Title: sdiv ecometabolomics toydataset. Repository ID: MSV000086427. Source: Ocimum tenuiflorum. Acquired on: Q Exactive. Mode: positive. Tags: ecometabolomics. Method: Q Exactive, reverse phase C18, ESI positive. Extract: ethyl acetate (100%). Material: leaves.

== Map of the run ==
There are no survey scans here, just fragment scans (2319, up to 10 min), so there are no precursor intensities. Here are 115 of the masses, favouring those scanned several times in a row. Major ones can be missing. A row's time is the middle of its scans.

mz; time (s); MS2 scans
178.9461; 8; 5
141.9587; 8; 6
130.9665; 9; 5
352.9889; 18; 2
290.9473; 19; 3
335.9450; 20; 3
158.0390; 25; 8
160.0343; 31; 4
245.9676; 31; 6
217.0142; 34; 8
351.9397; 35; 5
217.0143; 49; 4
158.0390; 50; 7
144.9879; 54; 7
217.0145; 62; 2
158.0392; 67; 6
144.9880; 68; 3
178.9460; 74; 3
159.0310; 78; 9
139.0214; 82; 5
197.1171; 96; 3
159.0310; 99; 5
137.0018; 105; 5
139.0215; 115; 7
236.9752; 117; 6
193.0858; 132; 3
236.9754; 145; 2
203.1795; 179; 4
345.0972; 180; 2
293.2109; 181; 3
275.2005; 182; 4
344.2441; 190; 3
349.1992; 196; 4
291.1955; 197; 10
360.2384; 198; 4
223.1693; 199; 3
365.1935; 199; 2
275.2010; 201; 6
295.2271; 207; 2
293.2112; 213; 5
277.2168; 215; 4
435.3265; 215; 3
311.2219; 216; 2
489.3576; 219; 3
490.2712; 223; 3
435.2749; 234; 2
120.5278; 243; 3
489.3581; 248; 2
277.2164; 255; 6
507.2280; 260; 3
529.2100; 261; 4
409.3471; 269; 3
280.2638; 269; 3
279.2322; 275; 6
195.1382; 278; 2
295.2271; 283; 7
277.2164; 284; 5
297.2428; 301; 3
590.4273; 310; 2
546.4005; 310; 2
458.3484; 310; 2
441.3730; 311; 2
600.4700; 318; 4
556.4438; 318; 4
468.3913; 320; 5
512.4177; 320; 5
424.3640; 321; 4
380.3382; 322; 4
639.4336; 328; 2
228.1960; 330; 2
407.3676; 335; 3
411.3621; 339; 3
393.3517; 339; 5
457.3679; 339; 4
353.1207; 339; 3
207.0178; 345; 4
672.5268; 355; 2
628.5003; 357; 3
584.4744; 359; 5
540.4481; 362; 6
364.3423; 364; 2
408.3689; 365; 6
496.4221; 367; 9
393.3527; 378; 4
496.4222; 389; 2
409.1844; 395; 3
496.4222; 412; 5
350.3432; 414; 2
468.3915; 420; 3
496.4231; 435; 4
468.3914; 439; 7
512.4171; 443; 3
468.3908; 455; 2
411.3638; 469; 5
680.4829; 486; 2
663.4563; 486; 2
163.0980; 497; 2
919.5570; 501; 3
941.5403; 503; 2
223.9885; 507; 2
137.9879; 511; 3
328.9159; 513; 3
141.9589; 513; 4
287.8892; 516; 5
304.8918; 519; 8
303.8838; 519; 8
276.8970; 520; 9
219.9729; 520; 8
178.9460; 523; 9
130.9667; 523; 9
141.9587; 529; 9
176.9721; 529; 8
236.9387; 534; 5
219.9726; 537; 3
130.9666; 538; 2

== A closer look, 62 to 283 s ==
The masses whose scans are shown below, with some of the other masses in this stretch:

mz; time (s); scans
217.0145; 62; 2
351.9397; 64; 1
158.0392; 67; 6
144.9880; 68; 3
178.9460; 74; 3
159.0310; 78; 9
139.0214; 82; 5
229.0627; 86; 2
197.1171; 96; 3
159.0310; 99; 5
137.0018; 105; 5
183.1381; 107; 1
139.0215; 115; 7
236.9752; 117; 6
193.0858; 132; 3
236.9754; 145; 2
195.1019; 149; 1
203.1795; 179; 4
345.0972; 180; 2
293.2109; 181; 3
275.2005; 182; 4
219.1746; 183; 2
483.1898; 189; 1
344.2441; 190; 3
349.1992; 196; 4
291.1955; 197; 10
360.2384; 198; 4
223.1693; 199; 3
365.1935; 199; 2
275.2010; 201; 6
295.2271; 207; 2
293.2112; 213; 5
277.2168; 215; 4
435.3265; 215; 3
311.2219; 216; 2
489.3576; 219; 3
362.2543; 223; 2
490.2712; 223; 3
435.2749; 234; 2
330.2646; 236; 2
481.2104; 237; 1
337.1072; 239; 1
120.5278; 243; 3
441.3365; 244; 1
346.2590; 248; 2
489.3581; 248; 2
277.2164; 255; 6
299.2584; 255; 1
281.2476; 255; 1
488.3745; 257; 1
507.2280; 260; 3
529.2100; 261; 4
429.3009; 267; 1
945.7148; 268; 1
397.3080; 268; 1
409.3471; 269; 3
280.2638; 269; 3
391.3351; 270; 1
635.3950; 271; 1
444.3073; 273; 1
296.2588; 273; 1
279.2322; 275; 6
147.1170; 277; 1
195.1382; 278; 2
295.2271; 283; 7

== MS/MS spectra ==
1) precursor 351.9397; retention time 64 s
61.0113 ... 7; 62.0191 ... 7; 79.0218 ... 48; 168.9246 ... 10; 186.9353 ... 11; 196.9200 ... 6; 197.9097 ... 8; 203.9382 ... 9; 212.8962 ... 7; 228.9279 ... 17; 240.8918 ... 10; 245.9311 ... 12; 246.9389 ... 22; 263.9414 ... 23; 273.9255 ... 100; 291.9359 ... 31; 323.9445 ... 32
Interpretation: Likely inorganic or metal-containing ion. Estimated probability 0.80.

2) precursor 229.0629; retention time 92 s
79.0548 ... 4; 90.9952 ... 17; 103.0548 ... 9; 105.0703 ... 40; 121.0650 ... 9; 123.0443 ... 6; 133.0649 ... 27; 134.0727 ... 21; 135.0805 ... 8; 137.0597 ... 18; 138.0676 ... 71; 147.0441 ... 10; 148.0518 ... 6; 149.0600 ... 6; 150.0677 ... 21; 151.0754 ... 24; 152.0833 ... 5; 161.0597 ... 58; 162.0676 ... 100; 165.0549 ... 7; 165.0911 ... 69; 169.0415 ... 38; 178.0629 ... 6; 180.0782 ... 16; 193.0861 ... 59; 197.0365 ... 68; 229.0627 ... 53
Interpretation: Likely formula C11H13ClO3 ([M+H]+, ion C11H14ClO3+). Estimated probability 0.83.
Candidates for C11H13ClO3 [M+H]+, with the chance of each: 8% 3-chloro-2-(3,4-dimethoxyphenyl)propanal, COc1ccc(C(C=O)CCl)cc1OC; 7% 1-chloro-3-(3,4-dimethoxyphenyl)propan-2-one, COc1ccc(CC(=O)CCl)cc1OC; 4% COc1ccc(C2OC2CCl)cc1OC (in silico); 81% something else
Peak assignments: 79.0548 = C6H7+ (C5H7ClO3 lost); 90.9952 = C3H4ClO+ (C8H10O2 lost); 103.0548 = C8H7+ (C3H7ClO3 lost); 105.0703 = C8H9+ (C3H5ClO3 lost); 121.0650 = C8H9O+ (C3H5ClO2 lost); 123.0443 = C7H7O2+ (C4H7ClO lost); 133.0649 = C9H9O+ (C2H5ClO2 lost); 134.0727 = C9H10O+•; 135.0805 = C9H11O+ (C2H3ClO2 lost); 137.0597 = C8H9O2+ (C3H5ClO lost); 138.0676 = C8H10O2+•; 147.0441 = C9H7O2+; 149.0600 = C9H9O2+ (C2H5ClO lost); 150.0677 = C9H10O2+•; 151.0754 = C9H11O2+ (C2H3ClO lost); 161.0597 = C10H9O2+; 162.0676 = C10H10O2+•; 165.0549 = C9H9O3+ (C2H5Cl lost); 165.0911 = C10H13O2+ (CHClO lost); 169.0415 = C9H10ClO+ (C2H4O2 lost); 180.0782 = C10H12O3+•; 193.0861 = C11H13O3+ (HCl lost); 197.0365 = C10H10ClO2+ (CH4O lost); 229.0627 = C11H14ClO3+ precursor

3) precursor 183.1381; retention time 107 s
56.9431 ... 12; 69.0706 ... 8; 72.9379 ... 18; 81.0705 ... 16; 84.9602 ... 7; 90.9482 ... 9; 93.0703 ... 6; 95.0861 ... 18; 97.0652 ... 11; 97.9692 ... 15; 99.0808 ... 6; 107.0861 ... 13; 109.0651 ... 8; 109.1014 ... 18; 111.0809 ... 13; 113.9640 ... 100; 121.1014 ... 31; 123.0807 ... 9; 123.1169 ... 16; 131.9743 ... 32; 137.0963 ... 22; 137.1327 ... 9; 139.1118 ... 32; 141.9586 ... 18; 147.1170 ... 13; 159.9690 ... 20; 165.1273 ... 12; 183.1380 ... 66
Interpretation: Likely formula C11H18O2 ([M+H]+, ion C11H19O2+).

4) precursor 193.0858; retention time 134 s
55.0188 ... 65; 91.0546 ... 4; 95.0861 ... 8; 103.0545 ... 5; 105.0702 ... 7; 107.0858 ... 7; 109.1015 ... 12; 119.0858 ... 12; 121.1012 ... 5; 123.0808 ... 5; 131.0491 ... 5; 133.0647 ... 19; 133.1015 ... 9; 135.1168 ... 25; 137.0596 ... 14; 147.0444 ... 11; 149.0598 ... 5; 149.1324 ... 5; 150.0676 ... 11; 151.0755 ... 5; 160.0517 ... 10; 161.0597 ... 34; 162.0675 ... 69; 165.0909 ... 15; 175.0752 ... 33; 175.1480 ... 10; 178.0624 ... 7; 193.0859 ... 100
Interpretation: [M+H]+ of C11H12O3; best candidate, uncertain: 3,4-dimethoxy cinnamaldehyde, COc1ccc(C=CC=O)cc1OC. Estimated probability 0.62.
Candidates for C11H12O3 [M+H]+, with the chance of each: 62% 3,4-dimethoxy cinnamaldehyde, COc1ccc(C=CC=O)cc1OC; 38% something else
Peak assignments: 55.0188 = C3H3O+ (C8H10O2 lost); 91.0546 = C7H7+ (C4H6O3 lost); 95.0861 = C7H11+ (C4H2O3 lost); 103.0545 = C8H7+ (C3H6O3 lost); 105.0702 = C8H9+ (C3H4O3 lost); 107.0858 = C8H11+ (C3H2O3 lost); 109.1015 = C8H13+ (C3O3 lost); 119.0858 = C9H11+ (C2H2O3 lost); 121.1012 = C9H13+ (C2O3 lost); 123.0808 = C8H11O+ (C3H2O2 lost); 131.0491 = C9H7O+ (C2H6O2 lost); 133.0647 = C9H9O+ (C2H4O2 lost); 137.0596 = C8H9O2+ (C3H4O lost); 147.0444 = C9H7O2+ (C2H6O lost); 149.0598 = C9H9O2+ (C2H4O lost); 150.0676 = C9H10O2+•; 151.0755 = C9H11O2+ (C2H2O lost); 160.0517 = C10H8O2+•; 161.0597 = C10H9O2+ (CH4O lost); 162.0675 = C10H10O2+•; 165.0909 = C10H13O2+ (CO lost); 175.0752 = C11H11O2+ (H2O lost); 178.0624 = C10H10O3+•; 193.0859 = C11H13O3+ precursor

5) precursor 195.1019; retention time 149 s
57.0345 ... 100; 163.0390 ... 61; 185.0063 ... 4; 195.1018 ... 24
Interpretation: Likely formula C11H14O3 ([M+H]+, ion C11H15O3+). Estimated probability 0.90. Class: Organooxygen compounds.
Peak assignments: 57.0345 = C3H5O+ (C8H10O2 lost); 195.1018 = C11H15O3+ precursor

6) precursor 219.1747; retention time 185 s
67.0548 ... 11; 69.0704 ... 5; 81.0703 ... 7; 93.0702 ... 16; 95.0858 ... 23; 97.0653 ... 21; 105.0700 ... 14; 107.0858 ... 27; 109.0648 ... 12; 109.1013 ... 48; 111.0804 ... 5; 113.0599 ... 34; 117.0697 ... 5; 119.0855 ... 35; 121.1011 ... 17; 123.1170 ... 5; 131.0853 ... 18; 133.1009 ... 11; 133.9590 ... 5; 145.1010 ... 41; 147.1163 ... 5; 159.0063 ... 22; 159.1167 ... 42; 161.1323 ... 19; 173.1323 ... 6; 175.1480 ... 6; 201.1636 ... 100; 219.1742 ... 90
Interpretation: Ion formula C15H23O+; adduct and structure open. Estimated probability 1.00. Class: Prenol lipids.
Peak assignments: 67.0548 = C5H7+ (C10H16O lost); 69.0704 = C5H9+ (C10H14O lost); 81.0703 = C6H9+ (C9H14O lost); 93.0702 = C7H9+ (C8H14O lost); 95.0858 = C7H11+ (C8H12O lost); 97.0653 = C6H9O+ (C9H14 lost); 105.0700 = C8H9+ (C7H14O lost); 107.0858 = C8H11+ (C7H12O lost); 109.0648 = C7H9O+ (C8H14 lost); 109.1013 = C8H13+ (C7H10O lost); 111.0804 = C7H11O+ (C8H12 lost); 117.0697 = C9H9+ (C6H14O lost); 119.0855 = C9H11+ (C6H12O lost); 121.1011 = C9H13+ (C6H10O lost); 123.1170 = C9H15+ (C6H8O lost); 131.0853 = C10H11+ (C5H12O lost); 133.1009 = C10H13+ (C5H10O lost); 145.1010 = C11H13+ (C4H10O lost); 147.1163 = C11H15+ (C4H8O lost); 159.1167 = C12H15+ (C3H8O lost); 161.1323 = C12H17+ (C3H6O lost); 173.1323 = C13H17+ (C2H6O lost); 175.1480 = C13H19+ (C2H4O lost); 201.1636 = C15H21+ (H2O lost); 219.1742 = C15H23O+ precursor

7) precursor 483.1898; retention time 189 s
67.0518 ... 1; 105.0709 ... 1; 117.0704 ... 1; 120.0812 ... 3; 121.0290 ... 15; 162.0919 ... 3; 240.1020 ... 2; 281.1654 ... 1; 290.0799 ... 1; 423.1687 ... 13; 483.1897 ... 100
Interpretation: Ranked ion formulas (unconfirmed): C27H28N2NaO5+ 0.09. Mass differences fit C2H4O2 to 423.1687. Low-mass fragments fit 120.0812 C8H10N+, 117.0704 C9H9+.

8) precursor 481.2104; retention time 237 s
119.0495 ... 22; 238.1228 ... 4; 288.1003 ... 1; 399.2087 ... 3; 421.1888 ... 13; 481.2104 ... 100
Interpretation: Likely formula C28H30N2O4 ([M+Na]+, ion C28H30N2NaO4+). Another ion of the same compound would help confirm this. Estimated probability 0.80.
Peak assignments: 119.0495 = C8H7O+; 238.1228 = C16H16NO+; 288.1003 = C17H15NNaO2+ (C11H15NO2 lost); 399.2087 = C26H27N2O2+ (C2H3NaO2 lost); 421.1888 = C26H26N2NaO2+ (C2H4O2 lost); 481.2104 = C28H30N2NaO4+ precursor

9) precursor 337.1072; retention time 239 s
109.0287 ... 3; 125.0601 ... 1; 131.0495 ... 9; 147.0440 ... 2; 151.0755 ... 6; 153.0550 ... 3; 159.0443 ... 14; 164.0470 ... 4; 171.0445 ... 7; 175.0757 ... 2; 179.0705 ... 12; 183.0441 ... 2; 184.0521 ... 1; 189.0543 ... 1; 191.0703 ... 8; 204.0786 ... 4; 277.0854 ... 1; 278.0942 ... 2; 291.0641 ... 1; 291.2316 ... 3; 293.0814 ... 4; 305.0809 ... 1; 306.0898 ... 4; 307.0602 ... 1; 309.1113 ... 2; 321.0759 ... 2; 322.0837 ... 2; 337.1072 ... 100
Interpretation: Ion formula C20H17O5+; adduct and structure open. Estimated probability 0.91.
Peak assignments: 109.0287 = C6H5O2+; 125.0601 = C7H9O2+; 131.0495 = C9H7O+; 147.0440 = C9H7O2+ (C11H10O3 lost); 151.0755 = C9H11O2+ (C11H6O3 lost); 153.0550 = C8H9O3+ (C12H8O2 lost); 159.0443 = C10H7O2+ (C10H10O3 lost); 164.0470 = C9H8O3+•; 171.0445 = C11H7O2+ (C9H10O3 lost); 175.0757 = C11H11O2+ (C9H6O3 lost); 179.0705 = C10H11O3+ (C10H6O2 lost); 183.0441 = C12H7O2+ (C8H10O3 lost); 189.0543 = C11H9O3+ (C9H8O2 lost); 191.0703 = C11H11O3+ (C9H6O2 lost); 204.0786 = C12H12O3+•; 277.0854 = C18H13O3+ (C2H4O2 lost); 278.0942 = C18H14O3+•; 293.0814 = C18H13O4+ (C2H4O lost); 305.0809 = C19H13O4+ (CH4O lost); 306.0898 = C19H14O4+•; 307.0602 = C18H11O5+ (C2H6 lost); 309.1113 = C19H17O4+ (CO lost); 321.0759 = C19H13O5+ (CH4 lost); 322.0837 = C19H14O5+•; 337.1072 = C20H17O5+ precursor

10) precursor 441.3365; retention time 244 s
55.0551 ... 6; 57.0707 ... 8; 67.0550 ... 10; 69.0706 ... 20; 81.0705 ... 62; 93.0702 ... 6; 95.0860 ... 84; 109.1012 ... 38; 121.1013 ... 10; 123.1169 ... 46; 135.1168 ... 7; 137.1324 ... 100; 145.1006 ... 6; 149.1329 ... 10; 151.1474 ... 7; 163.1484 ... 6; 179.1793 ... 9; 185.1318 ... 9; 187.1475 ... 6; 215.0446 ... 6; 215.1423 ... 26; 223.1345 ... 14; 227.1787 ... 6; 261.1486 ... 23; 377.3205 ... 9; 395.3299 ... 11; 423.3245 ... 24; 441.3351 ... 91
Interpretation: Ion formula C29H45O3+; adduct and structure open. Estimated probability 1.00.
Peak assignments: 55.0551 = C4H7+; 57.0707 = C4H9+; 67.0550 = C5H7+; 69.0706 = C5H9+; 81.0705 = C6H9+; 93.0702 = C7H9+; 95.0860 = C7H11+; 109.1012 = C8H13+; 121.1013 = C9H13+; 123.1169 = C9H15+; 135.1168 = C10H15+; 137.1324 = C10H17+; 145.1006 = C11H13+; 149.1329 = C11H17+; 163.1484 = C12H19+; 179.1793 = C13H23+; 223.1345 = C13H19O3+; 261.1486 = C16H21O3+ (C13H24 lost); 377.3205 = C28H41+ (CH2O2 + H2O lost); 395.3299 = C28H43O+ (CH2O2 lost); 441.3351 = C29H45O3+ precursor

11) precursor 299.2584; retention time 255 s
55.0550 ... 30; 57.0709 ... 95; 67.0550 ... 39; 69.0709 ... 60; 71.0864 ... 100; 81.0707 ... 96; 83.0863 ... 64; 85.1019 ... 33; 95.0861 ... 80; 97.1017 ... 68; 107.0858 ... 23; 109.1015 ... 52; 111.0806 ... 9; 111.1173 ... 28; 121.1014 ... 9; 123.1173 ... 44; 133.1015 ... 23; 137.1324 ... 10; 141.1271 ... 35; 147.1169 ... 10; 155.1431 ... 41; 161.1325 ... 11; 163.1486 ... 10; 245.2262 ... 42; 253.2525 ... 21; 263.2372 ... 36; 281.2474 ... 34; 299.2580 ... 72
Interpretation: Ion formula C18H35O3+; adduct and structure open. Estimated probability 1.00. Class: Fatty Acyls.
Peak assignments: 55.0550 = C4H7+; 57.0709 = C4H9+; 67.0550 = C5H7+; 69.0709 = C5H9+; 71.0864 = C5H11+; 81.0707 = C6H9+; 83.0863 = C6H11+; 85.1019 = C6H13+; 95.0861 = C7H11+; 97.1017 = C7H13+; 107.0858 = C8H11+; 109.1015 = C8H13+ (C10H22O3 lost); 111.0806 = C7H11O+ (C11H24O2 lost); 111.1173 = C8H15+ (C10H20O3 lost); 121.1014 = C9H13+; 123.1173 = C9H15+ (C9H20O3 lost); 133.1015 = C10H13+; 137.1324 = C10H17+ (C8H18O3 lost); 141.1271 = C9H17O+ (C9H18O2 lost); 147.1169 = C11H15+; 155.1431 = C10H19O+ (C8H16O2 lost); 161.1325 = C12H17+; 163.1486 = C12H19+; 245.2262 = C18H29+ (3 H2O lost); 253.2525 = C17H33O+ (CH2O2 lost); 263.2372 = C18H31O+ (2 H2O lost); 281.2474 = C18H33O2+ (H2O lost); 299.2580 = C18H35O3+ precursor

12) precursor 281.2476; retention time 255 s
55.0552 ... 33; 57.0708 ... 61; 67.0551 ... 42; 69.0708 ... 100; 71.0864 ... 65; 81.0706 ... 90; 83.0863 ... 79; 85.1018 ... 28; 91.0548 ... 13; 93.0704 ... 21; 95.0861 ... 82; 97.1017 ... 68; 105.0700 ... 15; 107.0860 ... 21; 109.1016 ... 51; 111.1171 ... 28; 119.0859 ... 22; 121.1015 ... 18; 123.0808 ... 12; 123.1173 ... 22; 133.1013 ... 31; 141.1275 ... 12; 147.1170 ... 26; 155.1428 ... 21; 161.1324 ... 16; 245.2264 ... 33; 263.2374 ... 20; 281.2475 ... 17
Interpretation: Ion formula C18H33O2+; adduct and structure open. Estimated probability 1.00. Class: Fatty Acyls.
Peak assignments: 55.0552 = C4H7+; 57.0708 = C4H9+; 67.0551 = C5H7+; 69.0708 = C5H9+; 71.0864 = C5H11+; 81.0706 = C6H9+; 83.0863 = C6H11+ (C12H22O2 lost); 85.1018 = C6H13+ (C12H20O2 lost); 91.0548 = C7H7+; 93.0704 = C7H9+ (C11H24O2 lost); 95.0861 = C7H11+ (C11H22O2 lost); 97.1017 = C7H13+ (C11H20O2 lost); 105.0700 = C8H9+; 107.0860 = C8H11+ (C10H22O2 lost); 109.1016 = C8H13+ (C10H20O2 lost); 111.1171 = C8H15+ (C10H18O2 lost); 119.0859 = C9H11+; 121.1015 = C9H13+ (C9H20O2 lost); 123.0808 = C8H11O+ (C10H22O lost); 123.1173 = C9H15+ (C9H18O2 lost); 133.1013 = C10H13+; 141.1275 = C9H17O+ (C9H16O lost); 147.1170 = C11H15+; 155.1428 = C10H19O+ (C8H14O lost); 245.2264 = C18H29+ (2 H2O lost); 263.2374 = C18H31O+ (H2O lost); 281.2475 = C18H33O2+ precursor

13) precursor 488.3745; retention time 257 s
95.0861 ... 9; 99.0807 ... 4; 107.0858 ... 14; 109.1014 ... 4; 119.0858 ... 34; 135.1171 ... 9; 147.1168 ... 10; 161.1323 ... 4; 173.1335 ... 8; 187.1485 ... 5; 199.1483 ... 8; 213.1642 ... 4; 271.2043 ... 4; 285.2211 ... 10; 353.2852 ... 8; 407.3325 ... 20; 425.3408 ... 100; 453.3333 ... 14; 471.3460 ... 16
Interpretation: Ion formula C30H50NO4+; adduct and structure open. Estimated probability 0.99.
Peak assignments: 95.0861 = C7H11+; 99.0807 = C6H11O+; 107.0858 = C8H11+; 109.1014 = C8H13+; 119.0858 = C9H11+; 135.1171 = C10H15+; 147.1168 = C11H15+; 161.1323 = C12H17+; 173.1335 = C13H17+; 187.1485 = C14H19+; 199.1483 = C15H19+; 213.1642 = C16H21+; 285.2211 = C20H29O+; 353.2852 = C25H37O+ (C5H13NO3 lost); 407.3325 = C29H43O+; 425.3408 = C29H45O2+ (CH5NO2 lost); 471.3460 = C30H47O4+ (NH3 lost)

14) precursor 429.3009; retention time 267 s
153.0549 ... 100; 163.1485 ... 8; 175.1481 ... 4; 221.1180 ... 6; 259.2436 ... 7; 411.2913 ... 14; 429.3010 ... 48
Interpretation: Ion formula C27H41O4+; adduct and structure open. Estimated probability 1.00.
Peak assignments: 153.0549 = C8H9O3+; 163.1485 = C12H19+; 175.1481 = C13H19+; 221.1180 = C13H17O3+; 259.2436 = C19H31+ (C8H10O4 lost); 411.2913 = C27H39O3+ (H2O lost); 429.3010 = C27H41O4+ precursor

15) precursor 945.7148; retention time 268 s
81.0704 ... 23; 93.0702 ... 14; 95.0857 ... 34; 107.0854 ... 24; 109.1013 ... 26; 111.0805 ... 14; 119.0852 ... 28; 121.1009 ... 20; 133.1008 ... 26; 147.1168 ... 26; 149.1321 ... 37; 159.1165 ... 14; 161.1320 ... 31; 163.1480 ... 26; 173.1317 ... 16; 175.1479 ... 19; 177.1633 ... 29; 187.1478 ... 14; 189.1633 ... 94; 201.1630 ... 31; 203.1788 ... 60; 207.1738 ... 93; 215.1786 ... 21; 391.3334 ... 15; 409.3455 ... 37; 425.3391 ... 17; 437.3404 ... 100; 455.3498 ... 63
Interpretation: Ion formula C60H97O8+; adduct and structure open. Estimated probability 0.99. Class: Prenol lipids.
Peak assignments: 81.0704 = C6H9+; 93.0702 = C7H9+; 95.0857 = C7H11+; 107.0854 = C8H11+; 109.1013 = C8H13+; 111.0805 = C7H11O+; 119.0852 = C9H11+; 121.1009 = C9H13+; 133.1008 = C10H13+; 147.1168 = C11H15+; 149.1321 = C11H17+; 159.1165 = C12H15+; 161.1320 = C12H17+; 163.1480 = C12H19+; 175.1479 = C13H19+; 177.1633 = C13H21+; 187.1478 = C14H19+; 189.1633 = C14H21+; 409.3455 = C29H45O+; 437.3404 = C30H45O2+

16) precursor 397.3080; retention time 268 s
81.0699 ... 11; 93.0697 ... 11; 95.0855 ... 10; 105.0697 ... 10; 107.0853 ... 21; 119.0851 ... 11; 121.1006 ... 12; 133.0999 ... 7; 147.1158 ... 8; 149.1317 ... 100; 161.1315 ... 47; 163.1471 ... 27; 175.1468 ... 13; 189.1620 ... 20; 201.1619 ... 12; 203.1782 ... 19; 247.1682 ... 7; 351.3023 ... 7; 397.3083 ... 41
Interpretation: Low-mass fragments fit 119.0851 C9H11+, 107.0853 C8H11+, 105.0697 C8H9+, 95.0855 C7H11+, 93.0697 C7H9+, 81.0699 C6H9+.

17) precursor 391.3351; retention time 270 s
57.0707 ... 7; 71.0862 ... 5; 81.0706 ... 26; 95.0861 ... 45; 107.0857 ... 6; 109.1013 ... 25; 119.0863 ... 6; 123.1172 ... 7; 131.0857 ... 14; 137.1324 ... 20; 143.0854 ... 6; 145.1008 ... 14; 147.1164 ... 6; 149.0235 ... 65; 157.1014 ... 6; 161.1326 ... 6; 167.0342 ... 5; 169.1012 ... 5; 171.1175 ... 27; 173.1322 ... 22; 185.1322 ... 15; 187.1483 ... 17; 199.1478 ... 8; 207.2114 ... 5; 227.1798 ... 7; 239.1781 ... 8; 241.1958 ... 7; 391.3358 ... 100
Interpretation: Best ion formula, uncertain: C29H43+. Another ion of the same compound would help confirm this. Estimated probability 0.78.
Peak assignments: 57.0707 = C4H9+; 71.0862 = C5H11+; 81.0706 = C6H9+; 95.0861 = C7H11+; 107.0857 = C8H11+; 109.1013 = C8H13+; 119.0863 = C9H11+; 123.1172 = C9H15+; 131.0857 = C10H11+; 137.1324 = C10H17+; 143.0854 = C11H11+; 145.1008 = C11H13+; 147.1164 = C11H15+; 157.1014 = C12H13+; 161.1326 = C12H17+; 169.1012 = C13H13+; 171.1175 = C13H15+; 173.1322 = C13H17+; 185.1322 = C14H17+; 187.1483 = C14H19+; 199.1478 = C15H19+ (C14H24 lost); 207.2114 = C15H27+ (C14H16 lost); 227.1798 = C17H23+ (C12H20 lost); 241.1958 = C18H25+ (C11H18 lost); 391.3358 = C29H43+ precursor

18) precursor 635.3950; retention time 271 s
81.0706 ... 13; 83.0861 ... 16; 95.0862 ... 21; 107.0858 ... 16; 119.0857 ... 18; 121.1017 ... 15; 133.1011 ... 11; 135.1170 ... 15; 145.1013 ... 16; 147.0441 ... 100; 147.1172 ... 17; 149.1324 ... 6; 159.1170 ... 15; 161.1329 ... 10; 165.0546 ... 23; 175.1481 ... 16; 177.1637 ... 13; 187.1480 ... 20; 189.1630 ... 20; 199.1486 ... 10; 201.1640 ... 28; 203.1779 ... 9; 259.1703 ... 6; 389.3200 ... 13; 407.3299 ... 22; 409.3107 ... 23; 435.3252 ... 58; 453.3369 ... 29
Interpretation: Likely formula C39H54O7 ([M+H]+, ion C39H55O7+). Estimated probability 0.99.
Peak assignments: 81.0706 = C6H9+; 83.0861 = C6H11+; 95.0862 = C7H11+; 107.0858 = C8H11+; 119.0857 = C9H11+; 121.1017 = C9H13+; 133.1011 = C10H13+; 135.1170 = C10H15+; 145.1013 = C11H13+; 147.0441 = C9H7O2+; 147.1172 = C11H15+; 149.1324 = C11H17+; 159.1170 = C12H15+; 161.1329 = C12H17+; 165.0546 = C9H9O3+; 175.1481 = C13H19+; 177.1637 = C13H21+; 187.1480 = C14H19+; 199.1486 = C15H19+; 201.1640 = C15H21+; 259.1703 = C17H23O2+; 389.3200 = C29H41+; 407.3299 = C29H43O+; 409.3107 = C28H41O2+; 435.3252 = C30H43O2+; 453.3369 = C30H45O3+ (C9H10O4 lost)

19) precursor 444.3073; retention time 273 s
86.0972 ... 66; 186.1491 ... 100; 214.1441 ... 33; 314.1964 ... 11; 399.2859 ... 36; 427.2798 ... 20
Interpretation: Likely formula C22H38N2O6 ([M+NH4]+, ion C22H42N3O6+). Estimated probability 0.99. Class: Peptidomimetics.
Candidates for C22H38N2O6 [M+NH4]+, with the chance of each: 34% Angolide, CCC(C)C1N=C(O)C(C(C)C)OC(=O)C(C(C)CC)N=C(O)C(C(C)C)OC1=O; 12% CC(C)C1OC(=O)C(C(C)C)N(C)C(=O)C(C(C)C)OC(=O)C(C(C)C)N(C)C1=O; 54% something else
Peak assignments: 86.0972 = C5H12N+; 186.1491 = C10H20NO2+; 214.1441 = C11H20NO3+; 314.1964 = C16H28NO5+ (C6H14N2O lost); 399.2859 = C21H39N2O5+ (CH3NO lost); 427.2798 = C22H39N2O6+ (NH3 lost)

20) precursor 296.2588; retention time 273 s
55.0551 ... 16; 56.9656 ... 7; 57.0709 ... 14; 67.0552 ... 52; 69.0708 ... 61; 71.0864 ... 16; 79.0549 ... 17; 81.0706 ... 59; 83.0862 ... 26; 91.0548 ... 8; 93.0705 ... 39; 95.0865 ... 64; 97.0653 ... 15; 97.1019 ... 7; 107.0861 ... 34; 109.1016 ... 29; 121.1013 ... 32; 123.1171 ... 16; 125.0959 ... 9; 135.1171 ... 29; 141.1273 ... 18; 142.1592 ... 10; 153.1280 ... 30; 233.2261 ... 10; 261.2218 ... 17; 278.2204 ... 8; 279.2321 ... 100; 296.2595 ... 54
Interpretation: Ion formula C18H34NO2+; adduct and structure open. Estimated probability 1.00.
Peak assignments: 55.0551 = C4H7+; 57.0709 = C4H9+; 67.0552 = C5H7+; 69.0708 = C5H9+; 71.0864 = C5H11+; 79.0549 = C6H7+; 81.0706 = C6H9+; 83.0862 = C6H11+; 91.0548 = C7H7+; 93.0705 = C7H9+; 95.0865 = C7H11+; 97.0653 = C6H9O+ (C12H25NO lost); 97.1019 = C7H13+ (C11H21NO2 lost); 107.0861 = C8H11+ (C10H23NO2 lost); 109.1016 = C8H13+ (C10H21NO2 lost); 121.1013 = C9H13+ (C9H21NO2 lost); 123.1171 = C9H15+ (C9H19NO2 lost); 125.0959 = C8H13O+ (C10H21NO lost); 135.1171 = C10H15+ (C8H19NO2 lost); 141.1273 = C9H17O+ (C9H17NO lost); 153.1280 = C10H17O+ (C8H17NO lost); 233.2261 = C17H29+ (CH5NO2 lost); 261.2218 = C18H29O+ (H2O + NH3 lost); 279.2321 = C18H31O2+ (NH3 lost); 296.2595 = C18H34NO2+ precursor

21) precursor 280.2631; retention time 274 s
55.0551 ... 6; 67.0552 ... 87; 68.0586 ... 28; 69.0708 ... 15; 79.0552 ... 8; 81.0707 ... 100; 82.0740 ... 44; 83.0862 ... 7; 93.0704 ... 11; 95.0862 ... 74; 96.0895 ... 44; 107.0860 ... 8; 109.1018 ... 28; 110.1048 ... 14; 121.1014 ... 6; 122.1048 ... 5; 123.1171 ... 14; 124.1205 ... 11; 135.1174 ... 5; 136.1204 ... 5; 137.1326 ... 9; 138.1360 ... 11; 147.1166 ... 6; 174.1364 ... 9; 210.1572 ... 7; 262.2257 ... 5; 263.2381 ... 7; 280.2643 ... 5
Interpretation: Ion formula C18H34NO+; adduct and structure open. Estimated probability 0.95.
Peak assignments: 55.0551 = C4H7+; 67.0552 = C5H7+; 69.0708 = C5H9+; 79.0552 = C6H7+; 81.0707 = C6H9+ (C12H25NO lost); 83.0862 = C6H11+ (C12H23NO lost); 93.0704 = C7H9+ (C11H25NO lost); 95.0862 = C7H11+ (C11H23NO lost); 107.0860 = C8H11+ (C10H23NO lost); 109.1018 = C8H13+ (C10H21NO lost); 121.1014 = C9H13+ (C9H21NO lost); 123.1171 = C9H15+ (C9H19NO lost); 135.1174 = C10H15+ (C8H19NO lost); 137.1326 = C10H17+ (C8H17NO lost); 147.1166 = C11H15+; 263.2381 = C18H31O+ (NH3 lost); 280.2643 = C18H34NO+ precursor

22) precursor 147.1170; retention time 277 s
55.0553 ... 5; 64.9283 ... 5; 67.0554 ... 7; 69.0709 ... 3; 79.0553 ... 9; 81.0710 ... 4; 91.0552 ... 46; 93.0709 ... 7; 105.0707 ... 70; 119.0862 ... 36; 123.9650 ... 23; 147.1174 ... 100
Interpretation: Ion formula C11H15+; adduct and structure open. Estimated probability 1.00.
Peak assignments: 55.0553 = C4H7+ (C7H8 lost); 67.0554 = C5H7+ (C6H8 lost); 69.0709 = C5H9+ (C6H6 lost); 79.0553 = C6H7+ (C5H8 lost); 81.0710 = C6H9+ (C5H6 lost); 91.0552 = C7H7+ (C4H8 lost); 93.0709 = C7H9+ (C4H6 lost); 105.0707 = C8H9+ (C3H6 lost); 119.0862 = C9H11+ (C2H4 lost); 147.1174 = C11H15+ precursor

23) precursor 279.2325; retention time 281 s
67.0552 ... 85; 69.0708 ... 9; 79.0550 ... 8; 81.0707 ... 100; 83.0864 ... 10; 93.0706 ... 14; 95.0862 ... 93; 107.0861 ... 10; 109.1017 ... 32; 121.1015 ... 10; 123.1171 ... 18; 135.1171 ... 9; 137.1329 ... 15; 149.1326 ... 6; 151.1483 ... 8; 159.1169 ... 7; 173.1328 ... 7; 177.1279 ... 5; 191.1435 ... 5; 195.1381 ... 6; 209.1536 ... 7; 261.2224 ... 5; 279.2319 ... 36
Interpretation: Ion formula C18H31O2+; adduct and structure open. Estimated probability 1.00. Class: Fatty Acyls.
Peak assignments: 67.0552 = C5H7+; 69.0708 = C5H9+; 79.0550 = C6H7+; 81.0707 = C6H9+ (C12H22O2 lost); 83.0864 = C6H11+ (C12H20O2 lost); 93.0706 = C7H9+ (C11H22O2 lost); 95.0862 = C7H11+ (C11H20O2 lost); 107.0861 = C8H11+ (C10H20O2 lost); 109.1017 = C8H13+ (C10H18O2 lost); 121.1015 = C9H13+ (C9H18O2 lost); 123.1171 = C9H15+ (C9H16O2 lost); 135.1171 = C10H15+ (C8H16O2 lost); 137.1329 = C10H17+ (C8H14O2 lost); 149.1326 = C11H17+ (C7H14O2 lost); 151.1483 = C11H19+ (C7H12O2 lost); 177.1279 = C12H17O+ (C6H14O lost); 191.1435 = C13H19O+ (C5H12O lost); 195.1381 = C12H19O2+ (C6H12 lost); 209.1536 = C13H21O2+ (C5H10 lost); 261.2224 = C18H29O+ (H2O lost); 279.2319 = C18H31O2+ precursor

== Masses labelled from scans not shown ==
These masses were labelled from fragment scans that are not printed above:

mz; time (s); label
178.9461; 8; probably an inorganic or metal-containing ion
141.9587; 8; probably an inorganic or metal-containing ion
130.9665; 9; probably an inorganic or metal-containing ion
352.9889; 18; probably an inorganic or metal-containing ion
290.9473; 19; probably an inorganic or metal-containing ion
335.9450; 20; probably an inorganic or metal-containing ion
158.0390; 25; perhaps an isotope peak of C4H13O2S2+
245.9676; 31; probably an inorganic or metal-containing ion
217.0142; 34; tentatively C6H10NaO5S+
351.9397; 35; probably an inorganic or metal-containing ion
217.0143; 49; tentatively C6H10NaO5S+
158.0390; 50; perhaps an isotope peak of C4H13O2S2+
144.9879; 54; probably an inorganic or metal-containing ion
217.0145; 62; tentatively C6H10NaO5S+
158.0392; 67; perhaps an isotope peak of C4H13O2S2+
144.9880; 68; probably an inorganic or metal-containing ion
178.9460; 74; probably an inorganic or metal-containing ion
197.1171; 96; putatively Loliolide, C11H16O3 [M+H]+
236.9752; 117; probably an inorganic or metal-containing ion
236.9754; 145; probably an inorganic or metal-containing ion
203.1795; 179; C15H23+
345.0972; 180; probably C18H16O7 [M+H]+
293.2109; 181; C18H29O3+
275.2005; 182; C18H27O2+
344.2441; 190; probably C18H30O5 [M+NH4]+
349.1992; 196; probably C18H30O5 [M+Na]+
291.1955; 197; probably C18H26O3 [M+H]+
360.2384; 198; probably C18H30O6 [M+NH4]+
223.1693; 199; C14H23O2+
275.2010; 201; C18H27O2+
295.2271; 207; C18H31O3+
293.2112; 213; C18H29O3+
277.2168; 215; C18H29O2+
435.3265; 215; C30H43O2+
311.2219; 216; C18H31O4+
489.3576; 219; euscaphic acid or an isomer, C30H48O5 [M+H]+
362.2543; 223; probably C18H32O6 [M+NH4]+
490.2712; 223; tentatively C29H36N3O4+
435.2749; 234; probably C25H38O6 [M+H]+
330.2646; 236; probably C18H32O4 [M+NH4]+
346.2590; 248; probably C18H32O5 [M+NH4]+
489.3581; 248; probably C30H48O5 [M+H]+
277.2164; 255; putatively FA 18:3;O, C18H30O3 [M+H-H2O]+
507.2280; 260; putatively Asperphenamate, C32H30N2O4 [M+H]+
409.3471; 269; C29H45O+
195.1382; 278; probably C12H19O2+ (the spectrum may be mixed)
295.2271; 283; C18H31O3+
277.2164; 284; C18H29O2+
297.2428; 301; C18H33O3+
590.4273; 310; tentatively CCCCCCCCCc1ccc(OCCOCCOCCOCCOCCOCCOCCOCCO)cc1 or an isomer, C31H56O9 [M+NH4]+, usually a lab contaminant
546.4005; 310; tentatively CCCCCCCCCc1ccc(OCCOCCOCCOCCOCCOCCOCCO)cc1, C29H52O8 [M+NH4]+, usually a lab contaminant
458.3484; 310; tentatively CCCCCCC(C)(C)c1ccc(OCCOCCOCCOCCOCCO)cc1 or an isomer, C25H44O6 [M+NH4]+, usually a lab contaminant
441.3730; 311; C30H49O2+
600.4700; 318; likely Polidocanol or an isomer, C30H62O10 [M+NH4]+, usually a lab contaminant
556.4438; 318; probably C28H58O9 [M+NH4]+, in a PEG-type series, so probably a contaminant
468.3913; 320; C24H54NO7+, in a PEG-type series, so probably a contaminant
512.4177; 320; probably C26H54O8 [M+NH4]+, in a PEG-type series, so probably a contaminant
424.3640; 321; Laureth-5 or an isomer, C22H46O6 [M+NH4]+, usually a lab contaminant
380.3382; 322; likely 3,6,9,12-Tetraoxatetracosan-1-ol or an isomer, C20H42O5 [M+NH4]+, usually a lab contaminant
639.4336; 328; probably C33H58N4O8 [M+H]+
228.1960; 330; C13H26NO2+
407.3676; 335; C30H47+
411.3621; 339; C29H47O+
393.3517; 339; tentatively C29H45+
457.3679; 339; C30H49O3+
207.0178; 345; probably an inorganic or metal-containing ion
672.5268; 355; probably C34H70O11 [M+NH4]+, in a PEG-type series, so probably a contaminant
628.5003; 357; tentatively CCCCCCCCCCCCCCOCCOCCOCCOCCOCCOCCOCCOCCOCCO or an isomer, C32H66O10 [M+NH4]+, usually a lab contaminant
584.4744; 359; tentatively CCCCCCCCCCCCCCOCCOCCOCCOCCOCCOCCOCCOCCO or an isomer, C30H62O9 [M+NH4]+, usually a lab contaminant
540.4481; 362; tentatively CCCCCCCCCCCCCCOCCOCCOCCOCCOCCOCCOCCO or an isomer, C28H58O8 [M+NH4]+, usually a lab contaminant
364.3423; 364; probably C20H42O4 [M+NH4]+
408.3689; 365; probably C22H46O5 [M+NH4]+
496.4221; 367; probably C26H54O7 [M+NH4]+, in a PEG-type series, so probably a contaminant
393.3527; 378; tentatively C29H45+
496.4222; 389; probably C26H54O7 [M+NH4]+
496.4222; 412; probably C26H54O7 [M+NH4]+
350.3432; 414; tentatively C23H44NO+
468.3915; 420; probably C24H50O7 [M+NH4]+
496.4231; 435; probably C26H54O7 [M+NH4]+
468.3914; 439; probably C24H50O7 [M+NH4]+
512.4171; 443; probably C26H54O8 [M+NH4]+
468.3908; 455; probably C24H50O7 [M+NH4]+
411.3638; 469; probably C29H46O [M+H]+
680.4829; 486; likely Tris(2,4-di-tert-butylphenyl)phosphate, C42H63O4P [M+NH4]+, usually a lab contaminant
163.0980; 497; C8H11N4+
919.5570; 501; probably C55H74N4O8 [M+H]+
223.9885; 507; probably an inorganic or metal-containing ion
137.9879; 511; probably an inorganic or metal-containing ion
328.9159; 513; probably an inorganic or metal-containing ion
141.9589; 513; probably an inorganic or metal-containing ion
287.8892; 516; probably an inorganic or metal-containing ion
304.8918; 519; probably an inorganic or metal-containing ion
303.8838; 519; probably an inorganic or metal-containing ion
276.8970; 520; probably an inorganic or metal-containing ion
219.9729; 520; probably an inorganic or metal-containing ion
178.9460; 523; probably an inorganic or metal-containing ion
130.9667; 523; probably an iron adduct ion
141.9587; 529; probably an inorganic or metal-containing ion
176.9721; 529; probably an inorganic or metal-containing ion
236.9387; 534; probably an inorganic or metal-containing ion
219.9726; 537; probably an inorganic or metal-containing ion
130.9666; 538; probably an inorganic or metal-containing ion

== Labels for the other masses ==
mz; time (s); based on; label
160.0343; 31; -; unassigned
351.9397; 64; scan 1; probably an inorganic or metal-containing ion
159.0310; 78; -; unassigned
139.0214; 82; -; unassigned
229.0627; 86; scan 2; probably C11H13ClO3 [M+H]+
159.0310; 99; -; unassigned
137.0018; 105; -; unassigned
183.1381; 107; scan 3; probably C11H18O2 [M+H]+
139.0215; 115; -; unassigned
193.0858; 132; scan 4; tentatively 3,4-dimethoxy cinnamaldehyde, C11H12O3 [M+H]+
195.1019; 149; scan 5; probably C11H14O3 [M+H]+
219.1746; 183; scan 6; C15H23O+
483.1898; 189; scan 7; unassigned
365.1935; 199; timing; probably [M+Na]+ of the molecule that gives 360.2384 (C18H30O6)
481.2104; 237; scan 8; probably C28H30N2O4 [M+Na]+
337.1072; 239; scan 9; C20H17O5+
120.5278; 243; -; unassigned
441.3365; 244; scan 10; C29H45O3+
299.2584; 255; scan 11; C18H35O3+
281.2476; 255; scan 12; C18H33O2+
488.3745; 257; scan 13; C30H50NO4+
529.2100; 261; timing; probably [M+Na]+ of the molecule that gives 507.2280 (putatively Asperphenamate)
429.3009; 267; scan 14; C27H41O4+
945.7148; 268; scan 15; C60H97O8+
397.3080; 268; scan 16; unassigned
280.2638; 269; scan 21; C18H34NO+
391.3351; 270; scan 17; tentatively C29H43+
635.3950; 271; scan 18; probably C39H54O7 [M+H]+
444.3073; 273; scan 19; probably C22H38N2O6 [M+NH4]+
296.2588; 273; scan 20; C18H34NO2+
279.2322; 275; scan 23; C18H31O2+
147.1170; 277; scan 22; C11H15+
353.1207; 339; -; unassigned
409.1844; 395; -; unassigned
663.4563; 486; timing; probably [M+H]+ of the molecule that gives 680.4829 (likely Tris(2,4-di-tert-butylphenyl)phosphate), usually a lab contaminant
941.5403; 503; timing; probably [M+Na]+ of the molecule that gives 919.5570 (C55H74N4O8)

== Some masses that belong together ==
- At 198 s, 2 masses probably come from one molecule, C18H30O6: 360.2384 [M+NH4]+ and 365.1935 [M+Na]+.
- At 260 s, 2 masses probably come from one molecule, putatively Asperphenamate (C32H30N2O4): 507.2280 [M+H]+ and 529.2100 [M+Na]+.
- At 486 s, 2 masses probably come from one molecule, likely Tris(2,4-di-tert-butylphenyl)phosphate (C42H63O4P), usually a lab contaminant: 680.4829 [M+NH4]+ and 663.4563 [M+H]+.
- At 501 s, 2 masses probably come from one molecule, C55H74N4O8: 919.5570 [M+H]+ and 941.5403 [M+Na]+.